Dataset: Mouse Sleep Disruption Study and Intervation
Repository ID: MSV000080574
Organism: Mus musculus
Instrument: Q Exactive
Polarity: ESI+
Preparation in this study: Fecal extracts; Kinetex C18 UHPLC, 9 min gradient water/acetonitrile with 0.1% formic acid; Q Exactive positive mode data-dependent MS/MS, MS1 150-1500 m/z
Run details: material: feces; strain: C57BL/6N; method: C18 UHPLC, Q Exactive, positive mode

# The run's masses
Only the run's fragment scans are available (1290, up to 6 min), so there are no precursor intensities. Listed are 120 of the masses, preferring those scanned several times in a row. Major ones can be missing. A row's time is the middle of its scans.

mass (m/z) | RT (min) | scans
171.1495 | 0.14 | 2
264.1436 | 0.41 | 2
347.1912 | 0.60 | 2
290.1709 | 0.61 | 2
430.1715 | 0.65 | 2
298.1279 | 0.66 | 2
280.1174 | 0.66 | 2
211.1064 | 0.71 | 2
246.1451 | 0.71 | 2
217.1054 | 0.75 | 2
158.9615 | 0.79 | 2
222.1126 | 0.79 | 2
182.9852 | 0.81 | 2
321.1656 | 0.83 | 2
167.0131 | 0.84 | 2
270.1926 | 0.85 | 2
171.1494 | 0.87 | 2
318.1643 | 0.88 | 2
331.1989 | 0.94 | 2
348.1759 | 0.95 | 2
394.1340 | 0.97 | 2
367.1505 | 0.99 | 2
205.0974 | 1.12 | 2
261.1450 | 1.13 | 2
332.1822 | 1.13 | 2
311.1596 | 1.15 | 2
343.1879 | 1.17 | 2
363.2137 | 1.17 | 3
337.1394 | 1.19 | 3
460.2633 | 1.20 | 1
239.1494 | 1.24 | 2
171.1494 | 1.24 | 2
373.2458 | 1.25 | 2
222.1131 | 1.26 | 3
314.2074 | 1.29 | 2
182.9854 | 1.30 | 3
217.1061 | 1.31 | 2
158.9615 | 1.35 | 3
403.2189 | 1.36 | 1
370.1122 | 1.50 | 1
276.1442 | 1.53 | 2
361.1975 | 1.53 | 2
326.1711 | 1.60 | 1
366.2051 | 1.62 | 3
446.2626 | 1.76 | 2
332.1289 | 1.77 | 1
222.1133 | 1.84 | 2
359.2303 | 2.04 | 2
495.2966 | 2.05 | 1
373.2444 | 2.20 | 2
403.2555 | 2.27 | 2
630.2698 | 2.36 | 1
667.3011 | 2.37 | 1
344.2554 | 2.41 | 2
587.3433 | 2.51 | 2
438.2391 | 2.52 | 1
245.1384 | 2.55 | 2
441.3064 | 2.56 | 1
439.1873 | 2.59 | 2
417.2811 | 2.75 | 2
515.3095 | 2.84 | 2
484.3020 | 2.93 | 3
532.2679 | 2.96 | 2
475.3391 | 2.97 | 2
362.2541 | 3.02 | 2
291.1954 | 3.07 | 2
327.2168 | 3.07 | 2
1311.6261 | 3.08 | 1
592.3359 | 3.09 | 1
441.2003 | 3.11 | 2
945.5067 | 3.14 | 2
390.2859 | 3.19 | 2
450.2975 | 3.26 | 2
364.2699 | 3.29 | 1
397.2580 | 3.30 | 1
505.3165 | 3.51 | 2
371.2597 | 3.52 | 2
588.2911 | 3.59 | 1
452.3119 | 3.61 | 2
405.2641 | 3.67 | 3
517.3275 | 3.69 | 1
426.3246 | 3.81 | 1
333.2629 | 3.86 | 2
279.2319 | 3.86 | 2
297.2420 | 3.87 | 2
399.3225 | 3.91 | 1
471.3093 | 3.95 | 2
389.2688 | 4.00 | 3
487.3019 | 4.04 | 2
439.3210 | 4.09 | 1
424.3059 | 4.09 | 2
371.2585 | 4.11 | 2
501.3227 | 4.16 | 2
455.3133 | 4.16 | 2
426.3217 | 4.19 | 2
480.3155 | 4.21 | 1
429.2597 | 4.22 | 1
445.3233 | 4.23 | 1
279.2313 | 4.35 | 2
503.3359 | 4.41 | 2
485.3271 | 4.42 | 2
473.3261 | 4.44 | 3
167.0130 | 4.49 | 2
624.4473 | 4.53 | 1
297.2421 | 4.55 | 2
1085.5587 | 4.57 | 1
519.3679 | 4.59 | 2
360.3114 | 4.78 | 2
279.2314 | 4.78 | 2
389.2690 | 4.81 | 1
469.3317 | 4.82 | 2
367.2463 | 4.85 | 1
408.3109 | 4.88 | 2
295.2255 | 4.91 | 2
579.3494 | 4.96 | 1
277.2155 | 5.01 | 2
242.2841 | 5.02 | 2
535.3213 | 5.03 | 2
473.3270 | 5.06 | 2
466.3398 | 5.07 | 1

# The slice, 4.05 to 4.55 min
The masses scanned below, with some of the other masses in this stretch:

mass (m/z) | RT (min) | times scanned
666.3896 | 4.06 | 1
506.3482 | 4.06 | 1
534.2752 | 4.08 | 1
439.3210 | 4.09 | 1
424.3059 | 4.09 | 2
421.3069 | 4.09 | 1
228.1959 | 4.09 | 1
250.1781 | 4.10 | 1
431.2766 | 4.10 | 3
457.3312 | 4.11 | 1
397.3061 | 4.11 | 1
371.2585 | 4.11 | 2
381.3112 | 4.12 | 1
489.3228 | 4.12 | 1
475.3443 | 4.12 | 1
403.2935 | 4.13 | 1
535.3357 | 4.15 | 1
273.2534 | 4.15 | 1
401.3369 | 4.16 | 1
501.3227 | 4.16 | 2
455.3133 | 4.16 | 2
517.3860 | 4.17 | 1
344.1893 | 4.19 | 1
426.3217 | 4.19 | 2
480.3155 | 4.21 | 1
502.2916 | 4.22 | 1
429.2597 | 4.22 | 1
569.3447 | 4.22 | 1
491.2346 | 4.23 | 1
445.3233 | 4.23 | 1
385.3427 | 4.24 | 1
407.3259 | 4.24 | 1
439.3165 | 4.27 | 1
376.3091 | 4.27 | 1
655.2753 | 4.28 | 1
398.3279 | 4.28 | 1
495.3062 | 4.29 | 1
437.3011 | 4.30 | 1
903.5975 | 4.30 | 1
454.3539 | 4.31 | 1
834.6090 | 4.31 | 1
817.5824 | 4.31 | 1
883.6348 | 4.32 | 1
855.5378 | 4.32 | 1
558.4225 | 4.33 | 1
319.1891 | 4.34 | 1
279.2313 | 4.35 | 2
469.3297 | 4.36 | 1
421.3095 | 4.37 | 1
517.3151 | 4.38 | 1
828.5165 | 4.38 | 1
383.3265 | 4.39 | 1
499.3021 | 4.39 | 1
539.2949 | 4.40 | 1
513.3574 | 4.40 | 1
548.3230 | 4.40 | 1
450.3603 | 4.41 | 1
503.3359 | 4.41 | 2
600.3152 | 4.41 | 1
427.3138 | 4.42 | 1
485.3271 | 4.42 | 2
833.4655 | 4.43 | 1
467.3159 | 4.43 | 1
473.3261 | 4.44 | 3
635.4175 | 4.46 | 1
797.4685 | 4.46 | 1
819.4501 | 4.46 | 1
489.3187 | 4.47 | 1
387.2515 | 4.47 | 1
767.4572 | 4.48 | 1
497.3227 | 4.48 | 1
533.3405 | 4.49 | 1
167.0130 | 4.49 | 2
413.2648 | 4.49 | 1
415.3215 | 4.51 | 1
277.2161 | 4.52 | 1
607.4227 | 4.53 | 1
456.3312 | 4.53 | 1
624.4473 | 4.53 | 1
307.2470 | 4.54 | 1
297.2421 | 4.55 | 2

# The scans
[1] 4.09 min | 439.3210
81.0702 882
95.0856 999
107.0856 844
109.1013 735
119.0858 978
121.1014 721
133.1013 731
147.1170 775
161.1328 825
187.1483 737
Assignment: The ion is C29H43O3+.
Annotated peaks: 81.0702 = C6H9+; 95.0856 = C7H11+; 107.0856 = C8H11+; 109.1013 = C8H13+; 119.0858 = C9H11+; 121.1014 = C9H13+; 133.1013 = C10H13+; 147.1170 = C11H15+; 161.1328 = C12H17+; 187.1483 = C14H19+

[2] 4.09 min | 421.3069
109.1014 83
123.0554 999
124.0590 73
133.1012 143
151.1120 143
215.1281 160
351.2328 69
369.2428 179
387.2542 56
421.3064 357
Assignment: Tentative composition C24H41N2O4+.
Annotated peaks: 109.1014 = C8H13+; 123.0554 = C6H7N2O+; 133.1012 = C10H13+; 151.1120 = C10H15O+; 215.1281 = C11H19O4+; 421.3064 = C24H41N2O4+ precursor

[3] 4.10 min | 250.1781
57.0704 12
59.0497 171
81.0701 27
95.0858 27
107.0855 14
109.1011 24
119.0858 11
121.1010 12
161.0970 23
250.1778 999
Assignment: [M+Na]+ of C13H25NO2; a weak lead is 13-aminotridec-8-enoic acid, NCCCCC=CCCCCCCC(=O)O or something close to it. Likely class: Fatty Acyls. This ion alone may not settle the call.
Annotated peaks: 57.0704 = C4H9+; 59.0497 = C3H7O+; 81.0701 = C6H9+; 95.0858 = C7H11+; 107.0855 = C8H11+; 109.1011 = C8H13+; 119.0858 = C9H11+; 121.1010 = C9H13+; 250.1778 = C13H25NNaO2+ precursor

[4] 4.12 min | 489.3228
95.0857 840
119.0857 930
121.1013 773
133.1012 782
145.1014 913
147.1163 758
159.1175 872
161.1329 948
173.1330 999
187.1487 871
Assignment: Likely formula C29H44O6 ([M+H]+, ion C29H45O6+).
Annotated peaks: 95.0857 = C7H11+; 119.0857 = C9H11+; 121.1013 = C9H13+; 133.1012 = C10H13+; 145.1014 = C11H13+; 147.1163 = C11H15+; 159.1175 = C12H15+; 161.1329 = C12H17+; 173.1330 = C13H17+; 187.1487 = C14H19+
Possible structures for C29H44O6 [M+H]+ (probability): CC1(C)CCC2(C(=O)O)CCC3=C(CCC4C3(C)CCC3C4(C)CC(O)C(O)C3(C)C(=O)O)C2C1, p=28%; other, p=72%

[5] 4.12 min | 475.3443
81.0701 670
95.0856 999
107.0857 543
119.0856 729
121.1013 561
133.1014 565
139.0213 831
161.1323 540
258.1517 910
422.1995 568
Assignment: Likely formula C29H46O5 ([M+H]+, ion C29H47O5+). A better scan would help confirm this.
Annotated peaks: 81.0701 = C6H9+; 95.0856 = C7H11+; 107.0857 = C8H11+; 119.0856 = C9H11+; 121.1013 = C9H13+; 133.1014 = C10H13+; 161.1323 = C12H17+

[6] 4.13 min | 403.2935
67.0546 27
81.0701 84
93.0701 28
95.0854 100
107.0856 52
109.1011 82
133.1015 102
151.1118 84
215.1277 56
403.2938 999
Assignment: Likely formula C22H40N2O3 ([M+Na]+, ion C22H40N2NaO3+). This ion alone may not settle the call.
Annotated peaks: 67.0546 = C5H7+; 81.0701 = C6H9+; 93.0701 = C7H9+; 95.0854 = C7H11+; 107.0856 = C8H11+; 109.1011 = C8H13+; 133.1015 = C10H13+; 151.1118 = C10H15O+; 215.1277 = C12H18NNaO+•; 403.2938 = C22H40N2NaO3+ precursor

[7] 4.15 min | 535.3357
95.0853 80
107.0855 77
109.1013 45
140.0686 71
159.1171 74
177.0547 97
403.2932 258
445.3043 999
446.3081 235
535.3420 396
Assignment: Precursor loses C5H8O4 to 403.2932. Fragments with one fitting formula: 159.1171 C12H15+, 107.0855 C8H11+, 95.0853 C7H11+. Formula: undetermined. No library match.

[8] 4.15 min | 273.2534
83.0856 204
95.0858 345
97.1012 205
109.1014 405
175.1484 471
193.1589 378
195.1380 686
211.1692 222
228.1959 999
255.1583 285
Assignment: Precursor loses C2H7N to 228.1959. Fragments with one fitting formula: 97.1012 C7H13+, 83.0856 C6H11+. Formula: undetermined. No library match.

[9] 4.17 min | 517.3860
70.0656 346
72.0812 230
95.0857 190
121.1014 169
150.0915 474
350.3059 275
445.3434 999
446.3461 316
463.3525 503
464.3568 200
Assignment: Fragments with one fitting formula: 121.1014 C9H13+, 95.0857 C7H11+, 72.0812 C4H10N+, 70.0656 C4H8N+. Commonly read as 70.0656 (proline immonium), though other structures fit. Candidate ion formulas, none certain: C27H53N2O7+ 0.39. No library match.

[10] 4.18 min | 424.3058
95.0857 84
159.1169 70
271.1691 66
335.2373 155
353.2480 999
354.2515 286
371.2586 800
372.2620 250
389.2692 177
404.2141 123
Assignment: [M+NH4]+ of C24H38O5; probably 3-Dehydrocholic acid, CC(CCC(=O)O)C1CCC2C3C(O)CC4CC(=O)CCC4(C)C3CC(O)C12C or a near isomer. Likely class: Steroids and steroid derivatives.
Annotated peaks: 95.0857 = C7H11+; 159.1169 = C12H15+; 335.2373 = C24H31O+; 353.2480 = C24H33O2+; 371.2586 = C24H35O3+ (loss of 2 H2O + NH3); 389.2692 = C24H37O4+ (loss of H2O + NH3)
Possible structures for C24H38O5 [M+NH4]+ (probability): 3-Dehydrocholic acid, CC(CCC(=O)O)C1CCC2C3C(O)CC4CC(=O)CCC4(C)C3CC(O)C12C, p=38%; other, p=62%

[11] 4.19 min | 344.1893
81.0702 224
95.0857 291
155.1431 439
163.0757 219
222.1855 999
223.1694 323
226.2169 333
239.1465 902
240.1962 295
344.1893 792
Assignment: The ion is C17H30NO4S+. Likely class: Carboxylic acids and derivatives.
Annotated peaks: 81.0702 = C6H9+; 95.0857 = C7H11+; 155.1431 = C10H19O+; 163.0757 = C10H11O2+; 222.1855 = C14H24NO+; 223.1694 = C14H23O2+; 226.2169 = C14H28NO+; 239.1465 = C14H23OS+; 240.1962 = C14H26NO2+; 344.1893 = C17H30NO4S+ precursor

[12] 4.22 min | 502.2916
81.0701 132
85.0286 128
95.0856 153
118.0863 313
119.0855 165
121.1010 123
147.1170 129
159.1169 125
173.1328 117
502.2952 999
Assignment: Fragments with one fitting formula: 173.1328 C13H17+, 159.1169 C12H15+, 147.1170 C11H15+, 121.1010 C9H13+, 119.0855 C9H11+, 118.0863 C5H12NO2+, 95.0856 C7H11+, 85.0286 C4H5O2+, 81.0701 C6H9+. Candidate ion formulas, none certain: C27H40N3O6+ 0.13. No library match.

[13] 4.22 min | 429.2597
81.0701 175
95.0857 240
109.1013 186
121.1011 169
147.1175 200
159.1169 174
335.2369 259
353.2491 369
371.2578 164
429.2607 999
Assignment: [M+Na]+ of C24H38O5; a weak lead is CC(CCC(=O)O)C1CCC2C3C(=O)C(O)C4CC(O)CCC4(C)C3CCC12C or something close to it. Likely class: Steroids and steroid derivatives.
Annotated peaks: 81.0701 = C6H9+; 95.0857 = C7H11+; 109.1013 = C8H13+; 121.1011 = C9H13+; 147.1175 = C11H15+; 159.1169 = C12H15+; 335.2369 = C24H31O+; 353.2491 = C24H33O2+; 429.2607 = C24H38NaO5+ precursor

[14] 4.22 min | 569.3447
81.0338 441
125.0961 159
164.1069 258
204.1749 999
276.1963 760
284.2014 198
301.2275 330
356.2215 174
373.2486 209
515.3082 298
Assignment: Fragments with one fitting formula: 81.0338 C5H5O+. Candidate ion formulas, none certain: C29H49N2O9+ 0.18. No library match.

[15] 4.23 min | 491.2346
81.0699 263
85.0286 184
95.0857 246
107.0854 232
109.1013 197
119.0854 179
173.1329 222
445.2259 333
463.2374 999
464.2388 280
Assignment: Candidate ion formulas, none certain: C19H39O14+ 0.60; C32H31N2O3+ 0.25. The first would be C19H38O14 as [M+H]+. Under C19H39O14+: assigned product ions: 463.2374 C18H39O13+, 445.2259 C18H37O12+, 173.1329 C13H17+, 119.0854 C9H11+, 109.1013 C8H13+, 107.0854 C8H11+, 95.0857 C7H11+, 85.0286 C4H5O2+, 81.0699 C6H9+. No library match.

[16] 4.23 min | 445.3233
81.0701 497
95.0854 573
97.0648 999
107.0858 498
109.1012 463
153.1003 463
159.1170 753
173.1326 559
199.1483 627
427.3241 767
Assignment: Fragments with one fitting formula: 173.1326 C13H17+, 159.1170 C12H15+, 109.1012 C8H13+, 107.0858 C8H11+, 95.0854 C7H11+, 81.0701 C6H9+. Formula: undetermined. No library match.

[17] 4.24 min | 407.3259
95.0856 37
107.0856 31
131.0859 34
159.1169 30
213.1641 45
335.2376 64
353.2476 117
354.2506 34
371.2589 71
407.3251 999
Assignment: Fragments with one fitting formula: 159.1169 C12H15+, 131.0859 C10H11+, 107.0856 C8H11+, 95.0856 C7H11+. Formula: undetermined. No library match.

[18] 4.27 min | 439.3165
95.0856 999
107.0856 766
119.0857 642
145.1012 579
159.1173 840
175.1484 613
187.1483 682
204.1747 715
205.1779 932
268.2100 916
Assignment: Tentative composition C24H43N2O5+. This ion alone may not settle the call.
Annotated peaks: 95.0856 = C7H11+; 107.0856 = C8H11+; 119.0857 = C9H11+; 145.1012 = C11H13+; 159.1173 = C12H15+; 175.1484 = C13H19+; 187.1483 = C14H19+; 204.1747 = C14H22N+

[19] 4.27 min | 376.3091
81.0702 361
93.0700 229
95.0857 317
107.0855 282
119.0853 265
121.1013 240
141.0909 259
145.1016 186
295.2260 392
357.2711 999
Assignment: Fragments with one fitting formula: 145.1016 C11H13+, 121.1013 C9H13+, 119.0853 C9H11+, 107.0855 C8H11+, 95.0857 C7H11+, 93.0700 C7H9+, 81.0702 C6H9+. Formula: undetermined. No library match.

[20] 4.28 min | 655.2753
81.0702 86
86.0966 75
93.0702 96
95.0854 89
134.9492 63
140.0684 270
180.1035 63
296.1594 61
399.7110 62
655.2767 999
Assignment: Tentative composition C36H39N4O8+. A better scan would help confirm this.

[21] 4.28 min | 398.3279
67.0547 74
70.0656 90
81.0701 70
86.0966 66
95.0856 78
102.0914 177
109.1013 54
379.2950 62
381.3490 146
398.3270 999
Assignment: Tentative composition C23H44NO4+. A better scan would help confirm this.
Annotated peaks: 67.0547 = C5H7+; 70.0656 = C4H8N+; 81.0701 = C6H9+; 86.0966 = C5H12N+; 95.0856 = C7H11+; 102.0914 = C5H12NO+; 109.1013 = C8H13+; 398.3270 = C23H44NO4+ precursor

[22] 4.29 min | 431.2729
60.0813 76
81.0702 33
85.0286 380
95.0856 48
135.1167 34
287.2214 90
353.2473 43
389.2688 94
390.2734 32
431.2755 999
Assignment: Fragments with one fitting formula: 135.1167 C10H15+, 95.0856 C7H11+, 85.0286 C4H5O2+, 81.0702 C6H9+, 60.0813 C3H10N+. Commonly read as 85.0286 (the acylcarnitine marker), though other structures fit. Candidate ion formulas, none certain: C25H39N2O2S+ 0.13. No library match.

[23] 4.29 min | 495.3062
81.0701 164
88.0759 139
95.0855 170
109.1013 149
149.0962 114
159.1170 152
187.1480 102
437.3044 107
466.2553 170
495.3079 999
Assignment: Fragments with one fitting formula: 159.1170 C12H15+, 109.1013 C8H13+, 95.0855 C7H11+, 88.0759 C4H10NO+, 81.0701 C6H9+. Formula: undetermined. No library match.

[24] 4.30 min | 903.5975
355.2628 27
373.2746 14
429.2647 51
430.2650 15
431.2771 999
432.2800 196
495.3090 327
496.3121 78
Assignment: Tentative composition C50H83N2O12+. This ion alone may not settle the call.
Annotated peaks: 429.2647 = C26H37O5+; 431.2771 = C21H39N2O7+

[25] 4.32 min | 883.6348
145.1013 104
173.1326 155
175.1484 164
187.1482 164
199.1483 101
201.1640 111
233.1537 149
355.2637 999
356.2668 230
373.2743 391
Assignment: Fragments with one fitting formula: 173.1326 C13H17+, 145.1013 C11H13+. Formula: undetermined. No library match.

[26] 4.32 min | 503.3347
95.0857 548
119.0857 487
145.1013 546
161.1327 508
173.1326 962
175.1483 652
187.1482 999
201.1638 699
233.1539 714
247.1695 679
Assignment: Level 3: C30H46O6 | [M+H]+ | ilexgeninA or isomer | CC1CCC2(C(=O)O)CCC3(C)C(=CCC4C5(C)CCC(O)C(C)(C(=O)O)C5CCC43C)C2C1(C)O. Belongs to Prenol lipids.
Annotated peaks: 95.0857 = C7H11+; 119.0857 = C9H11+; 145.1013 = C11H13+; 161.1327 = C12H17+; 173.1326 = C13H17+; 175.1483 = C13H19+; 187.1482 = C14H19+; 201.1638 = C15H21+; 247.1695 = C16H23O2+

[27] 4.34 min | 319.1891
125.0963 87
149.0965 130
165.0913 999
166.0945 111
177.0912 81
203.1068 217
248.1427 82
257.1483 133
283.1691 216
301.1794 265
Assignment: Likely formula C19H26O4 ([M+H]+, ion C19H27O4+).
Annotated peaks: 125.0963 = C8H13O+; 149.0965 = C10H13O+; 165.0913 = C10H13O2+; 177.0912 = C11H13O2+; 203.1068 = C13H15O2+; 283.1691 = C19H23O2+ (loss of 2 H2O); 301.1794 = C19H25O3+ (loss of H2O)
Possible structures for C19H26O4 [M+H]+ (probability): Cc1c(C)c2c(c(C)c1O)C=CC(C)(CCCC(C)C(=O)O)O2 (in silico), p=12%; other, p=88%

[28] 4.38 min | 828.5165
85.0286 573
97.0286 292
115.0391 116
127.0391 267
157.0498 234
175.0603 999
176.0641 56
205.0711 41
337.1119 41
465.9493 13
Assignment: Likely formula C43H70O14 ([M+NH4]+, ion C43H74NO14+).
Annotated peaks: 85.0286 = C4H5O2+; 97.0286 = C5H5O2+; 115.0391 = C5H7O3+; 127.0391 = C6H7O3+; 157.0498 = C7H9O4+; 175.0603 = C7H11O5+; 205.0711 = C8H13O6+; 337.1119 = C13H21O10+

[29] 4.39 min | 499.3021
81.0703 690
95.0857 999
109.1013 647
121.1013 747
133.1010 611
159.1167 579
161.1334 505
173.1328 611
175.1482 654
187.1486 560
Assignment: Tentative composition C28H44NaO6+. This ion alone may not settle the call.
Annotated peaks: 81.0703 = C6H9+; 95.0857 = C7H11+; 109.1013 = C8H13+; 121.1013 = C9H13+; 133.1010 = C10H13+; 159.1167 = C12H15+; 161.1334 = C12H17+; 173.1328 = C13H17+; 175.1482 = C13H19+; 187.1486 = C14H19+

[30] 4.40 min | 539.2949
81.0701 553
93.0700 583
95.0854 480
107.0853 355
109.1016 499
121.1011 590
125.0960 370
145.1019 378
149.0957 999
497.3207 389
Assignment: Fragments with one fitting formula: 145.1019 C11H13+, 121.1011 C9H13+, 109.1016 C8H13+, 107.0853 C8H11+, 95.0854 C7H11+, 93.0700 C7H9+, 81.0701 C6H9+. Formula: undetermined. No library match.

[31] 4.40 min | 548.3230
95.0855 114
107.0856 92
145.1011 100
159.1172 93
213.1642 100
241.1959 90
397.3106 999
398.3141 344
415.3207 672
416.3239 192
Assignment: Likely formula C27H46O8S ([M+NH4]+, ion C27H50NO8S+).

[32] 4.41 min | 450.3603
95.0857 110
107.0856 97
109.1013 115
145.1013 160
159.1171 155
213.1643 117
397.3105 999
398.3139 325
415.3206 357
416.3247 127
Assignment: Likely formula C27H44O4 ([M+NH4]+, ion C27H48NO4+).
Annotated peaks: 95.0857 = C7H11+; 107.0856 = C8H11+; 109.1013 = C8H13+; 145.1013 = C11H13+; 159.1171 = C12H15+; 213.1643 = C16H21+; 397.3105 = C27H41O2+ (loss of 2 H2O + NH3); 415.3206 = C27H43O3+ (loss of H2O + NH3)
Possible structures for C27H44O4 [M+NH4]+ (probability): 3beta,7alpha-Dihydroxy-5-cholestenoate, CC(CCCC(C)C1CCC2C3C(O)C=C4CC(O)CCC4(C)C3CCC12C)C(=O)O, p=17%; CC(CCCC(C)C1CCC2C3=CCC4CC(O)CCC4(C)C3CC(O)C21C)C(=O)O (in silico), p=3%; other, p=80%

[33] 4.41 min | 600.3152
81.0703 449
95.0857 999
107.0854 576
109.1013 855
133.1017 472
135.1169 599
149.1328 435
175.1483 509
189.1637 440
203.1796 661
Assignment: Fragments with one fitting formula: 149.1328 C11H17+, 135.1169 C10H15+, 133.1017 C10H13+, 109.1013 C8H13+, 107.0854 C8H11+, 95.0857 C7H11+, 81.0703 C6H9+. Candidate ion formulas, none certain: C33H46NO9+ 0.15. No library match.

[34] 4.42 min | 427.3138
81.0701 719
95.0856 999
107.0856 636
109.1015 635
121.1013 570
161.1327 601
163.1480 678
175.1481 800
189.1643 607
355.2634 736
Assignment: Fragments with one fitting formula: 163.1480 C12H19+, 161.1327 C12H17+, 121.1013 C9H13+, 109.1015 C8H13+, 107.0856 C8H11+, 95.0856 C7H11+, 81.0701 C6H9+. Formula: undetermined. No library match.

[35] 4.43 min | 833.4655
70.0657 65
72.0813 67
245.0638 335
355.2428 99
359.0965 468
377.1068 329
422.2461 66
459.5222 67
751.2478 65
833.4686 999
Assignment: Fragments with one fitting formula: 72.0813 C4H10N+, 70.0657 C4H8N+. Formula: undetermined. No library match.

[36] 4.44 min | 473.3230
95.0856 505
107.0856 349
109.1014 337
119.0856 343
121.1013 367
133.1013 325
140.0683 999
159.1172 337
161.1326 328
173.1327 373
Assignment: Tentative composition C29H45O5+.
Annotated peaks: 95.0856 = C7H11+; 107.0856 = C8H11+; 109.1014 = C8H13+; 119.0856 = C9H11+; 121.1013 = C9H13+; 133.1013 = C10H13+; 159.1172 = C12H15+; 161.1326 = C12H17+; 173.1327 = C13H17+

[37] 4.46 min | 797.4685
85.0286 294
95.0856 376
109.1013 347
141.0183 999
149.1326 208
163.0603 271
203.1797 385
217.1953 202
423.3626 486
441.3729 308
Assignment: [M+H]+ of C42H68O14; a weak lead is Soyasaponin III, CC1(C)CC(O)C2(C)CCC3(C)C(=CCC4C5(C)CCC(OC6OC(C(=O)O)C(O)C(O)C6OC6OC(CO)C(O)C(O)C6O)C(C)(CO)C5CCC43C)C2C1 or something close to it.
Annotated peaks: 85.0286 = C4H5O2+; 95.0856 = C7H11+; 109.1013 = C8H13+; 141.0183 = C6H5O4+; 149.1326 = C11H17+; 163.0603 = C6H11O5+; 203.1797 = C15H23+; 217.1953 = C16H25+; 423.3626 = C30H47O+; 441.3729 = C30H49O2+
Possible structures for C42H68O14 [M+H]+ (probability): Soyasaponin III, CC1(C)CC(O)C2(C)CCC3(C)C(=CCC4C5(C)CCC(OC6OC(C(=O)O)C(O)C(O)C6OC6OC(CO)C(O)C(O)C6O)C(C)(CO)C5CCC43C)C2C1, p=29%; other, p=71%

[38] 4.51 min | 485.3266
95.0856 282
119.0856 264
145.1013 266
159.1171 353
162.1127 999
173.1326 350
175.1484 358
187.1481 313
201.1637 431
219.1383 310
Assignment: Appears at about the same time as scan 26, and together they fit one molecule, C30H46O6, as [M+H]+ there and [M+H-H2O]+ here. That would make the ion C30H45O5+.
Annotated peaks: 95.0856 = C7H11+; 119.0856 = C9H11+; 145.1013 = C11H13+; 159.1171 = C12H15+; 173.1326 = C13H17+; 175.1484 = C13H19+; 187.1481 = C14H19+; 201.1637 = C15H21+; 219.1383 = C14H19O2+

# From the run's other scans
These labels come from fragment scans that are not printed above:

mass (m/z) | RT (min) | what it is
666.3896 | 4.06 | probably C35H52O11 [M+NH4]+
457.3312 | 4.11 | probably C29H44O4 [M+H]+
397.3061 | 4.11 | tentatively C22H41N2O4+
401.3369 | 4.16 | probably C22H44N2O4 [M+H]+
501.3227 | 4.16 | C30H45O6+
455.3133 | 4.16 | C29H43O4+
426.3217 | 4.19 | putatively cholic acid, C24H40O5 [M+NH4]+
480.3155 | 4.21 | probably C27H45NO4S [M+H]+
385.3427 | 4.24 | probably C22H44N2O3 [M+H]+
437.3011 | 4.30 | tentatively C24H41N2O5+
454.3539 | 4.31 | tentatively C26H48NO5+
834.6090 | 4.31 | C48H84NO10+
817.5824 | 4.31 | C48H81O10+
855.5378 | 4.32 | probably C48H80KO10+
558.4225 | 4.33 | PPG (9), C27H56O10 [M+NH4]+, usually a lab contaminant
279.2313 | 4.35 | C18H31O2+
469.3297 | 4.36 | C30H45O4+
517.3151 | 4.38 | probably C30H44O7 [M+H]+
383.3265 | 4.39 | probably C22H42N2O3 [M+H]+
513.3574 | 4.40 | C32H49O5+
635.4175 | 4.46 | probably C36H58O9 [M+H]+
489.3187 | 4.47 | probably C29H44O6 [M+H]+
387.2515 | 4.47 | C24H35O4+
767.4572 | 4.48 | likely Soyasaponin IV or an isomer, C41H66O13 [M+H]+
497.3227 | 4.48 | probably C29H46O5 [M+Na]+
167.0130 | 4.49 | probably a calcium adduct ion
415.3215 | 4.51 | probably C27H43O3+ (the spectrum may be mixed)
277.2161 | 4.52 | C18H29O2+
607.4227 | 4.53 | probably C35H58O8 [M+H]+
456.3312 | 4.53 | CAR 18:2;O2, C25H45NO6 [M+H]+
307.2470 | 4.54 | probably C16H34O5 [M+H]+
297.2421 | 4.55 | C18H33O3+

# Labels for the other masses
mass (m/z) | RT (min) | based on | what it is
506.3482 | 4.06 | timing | probably [M+NH4]+ of the molecule that gives 489.3228 (C29H44O6)
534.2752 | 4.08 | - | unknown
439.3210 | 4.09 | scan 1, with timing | probably [M+H-H2O]+ of the molecule that gives 457.3312 (C29H44O4)
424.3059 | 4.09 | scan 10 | likely 3-Dehydrocholic acid or an isomer, C24H38O5 [M+NH4]+
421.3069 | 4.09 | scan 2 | tentatively C24H41N2O4+
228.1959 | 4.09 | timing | probably [M+H]+ of the molecule that gives 250.1781 (tentatively 13-aminotridec-8-enoic acid or an isomer)
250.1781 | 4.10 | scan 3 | tentatively 13-aminotridec-8-enoic acid or an isomer, C13H25NO2 [M+Na]+
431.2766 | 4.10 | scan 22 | unknown
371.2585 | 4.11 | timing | probably [M+H-2H2O]+ of the molecule that gives 424.3059 (likely 3-Dehydrocholic acid or an isomer)
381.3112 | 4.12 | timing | probably [M+H]+ of the molecule that gives 403.2935 (C22H40N2O3)
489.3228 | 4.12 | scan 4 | probably C29H44O6 [M+H]+
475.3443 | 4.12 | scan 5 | probably C29H46O5 [M+H]+
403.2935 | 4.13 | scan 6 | probably C22H40N2O3 [M+Na]+
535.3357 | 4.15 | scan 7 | unknown
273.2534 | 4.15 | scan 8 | unknown
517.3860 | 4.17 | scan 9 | unknown
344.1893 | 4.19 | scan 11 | C17H30NO4S+
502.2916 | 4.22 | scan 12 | unknown
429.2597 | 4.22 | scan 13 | tentatively CC(CCC(=O)O)C1CCC2C3C(=O)C(O)C4CC(O)CCC4(C)C3CCC12C or an isomer, C24H38O5 [M+Na]+
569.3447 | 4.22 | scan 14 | unknown
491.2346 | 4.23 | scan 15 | unknown
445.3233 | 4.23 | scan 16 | unknown
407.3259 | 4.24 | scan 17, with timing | probably [M+Na]+ of the molecule that gives 385.3427 (C22H44N2O3)
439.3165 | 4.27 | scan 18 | tentatively C24H43N2O5+
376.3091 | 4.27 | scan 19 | unknown
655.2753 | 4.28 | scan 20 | tentatively C36H39N4O8+
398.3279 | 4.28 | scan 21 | tentatively C23H44NO4+
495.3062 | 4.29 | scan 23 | unknown
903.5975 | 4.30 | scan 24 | tentatively C50H83N2O12+
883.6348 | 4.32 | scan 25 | unknown
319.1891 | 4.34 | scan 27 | probably C19H26O4 [M+H]+
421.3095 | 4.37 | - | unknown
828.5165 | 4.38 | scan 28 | probably C43H70O14 [M+NH4]+
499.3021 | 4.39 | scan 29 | tentatively C28H44NaO6+
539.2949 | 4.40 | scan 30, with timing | probably [M+Na]+ of the molecule that gives 517.3151 (C30H44O7)
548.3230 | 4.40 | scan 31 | probably C27H46O8S [M+NH4]+
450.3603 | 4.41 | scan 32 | probably C27H44O4 [M+NH4]+
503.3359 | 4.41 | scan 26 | tentatively ilexgeninA or an isomer, C30H46O6 [M+H]+
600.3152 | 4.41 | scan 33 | unknown
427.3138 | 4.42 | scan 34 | unknown
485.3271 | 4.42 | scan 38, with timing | probably [M+H-H2O]+ of the molecule that gives 503.3359 (tentatively ilexgeninA or an isomer)
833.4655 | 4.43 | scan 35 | unknown
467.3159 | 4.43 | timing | probably [M+H-2H2O]+ of the molecule that gives 503.3359 (tentatively ilexgeninA or an isomer)
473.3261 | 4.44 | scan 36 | tentatively C29H45O5+
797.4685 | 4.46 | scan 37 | tentatively Soyasaponin III or an isomer, C42H68O14 [M+H]+
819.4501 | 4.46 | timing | probably [M+Na]+ of the molecule that gives 797.4685 (tentatively Soyasaponin III or an isomer)
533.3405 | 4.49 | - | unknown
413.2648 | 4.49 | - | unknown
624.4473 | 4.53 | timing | probably [M+NH4]+ of the molecule that gives 607.4227 (C35H58O8)

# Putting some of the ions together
- At 4.09 min, 2 masses probably come from one molecule, likely 3-Dehydrocholic acid or an isomer (C24H38O5): 424.3059 [M+NH4]+ and 371.2585 [M+H-2H2O]+.
- At 4.10 min, 2 masses probably come from one molecule, tentatively 13-aminotridec-8-enoic acid or an isomer (C13H25NO2): 250.1781 [M+Na]+ and 228.1959 [M+H]+.
- At 4.11 min, 2 masses probably come from one molecule, C29H44O4: 457.3312 [M+H]+ and 439.3210 [M+H-H2O]+.
- At 4.12 min, 2 masses probably come from one molecule, C29H44O6: 489.3228 [M+H]+ and 506.3482 [M+NH4]+.
- At 4.13 min, 2 masses probably come from one molecule, C22H40N2O3: 403.2935 [M+Na]+ and 381.3112 [M+H]+.
- At 4.24 min, 2 masses probably come from one molecule, C22H44N2O3: 385.3427 [M+H]+ and 407.3259 [M+Na]+.
- At 4.38 min, 2 masses probably come from one molecule, C30H44O7: 517.3151 [M+H]+ and 539.2949 [M+Na]+.
- At 4.41 min, 3 masses probably come from one molecule, tentatively ilexgeninA or an isomer (C30H46O6): 503.3359 [M+H]+, 485.3271 [M+H-H2O]+ and 467.3159 [M+H-2H2O]+.
- At 4.46 min, 2 masses probably come from one molecule, tentatively Soyasaponin III or an isomer (C42H68O14): 797.4685 [M+H]+ and 819.4501 [M+Na]+.
- At 4.53 min, 2 masses probably come from one molecule, C35H58O8: 607.4227 [M+H]+ and 624.4473 [M+NH4]+.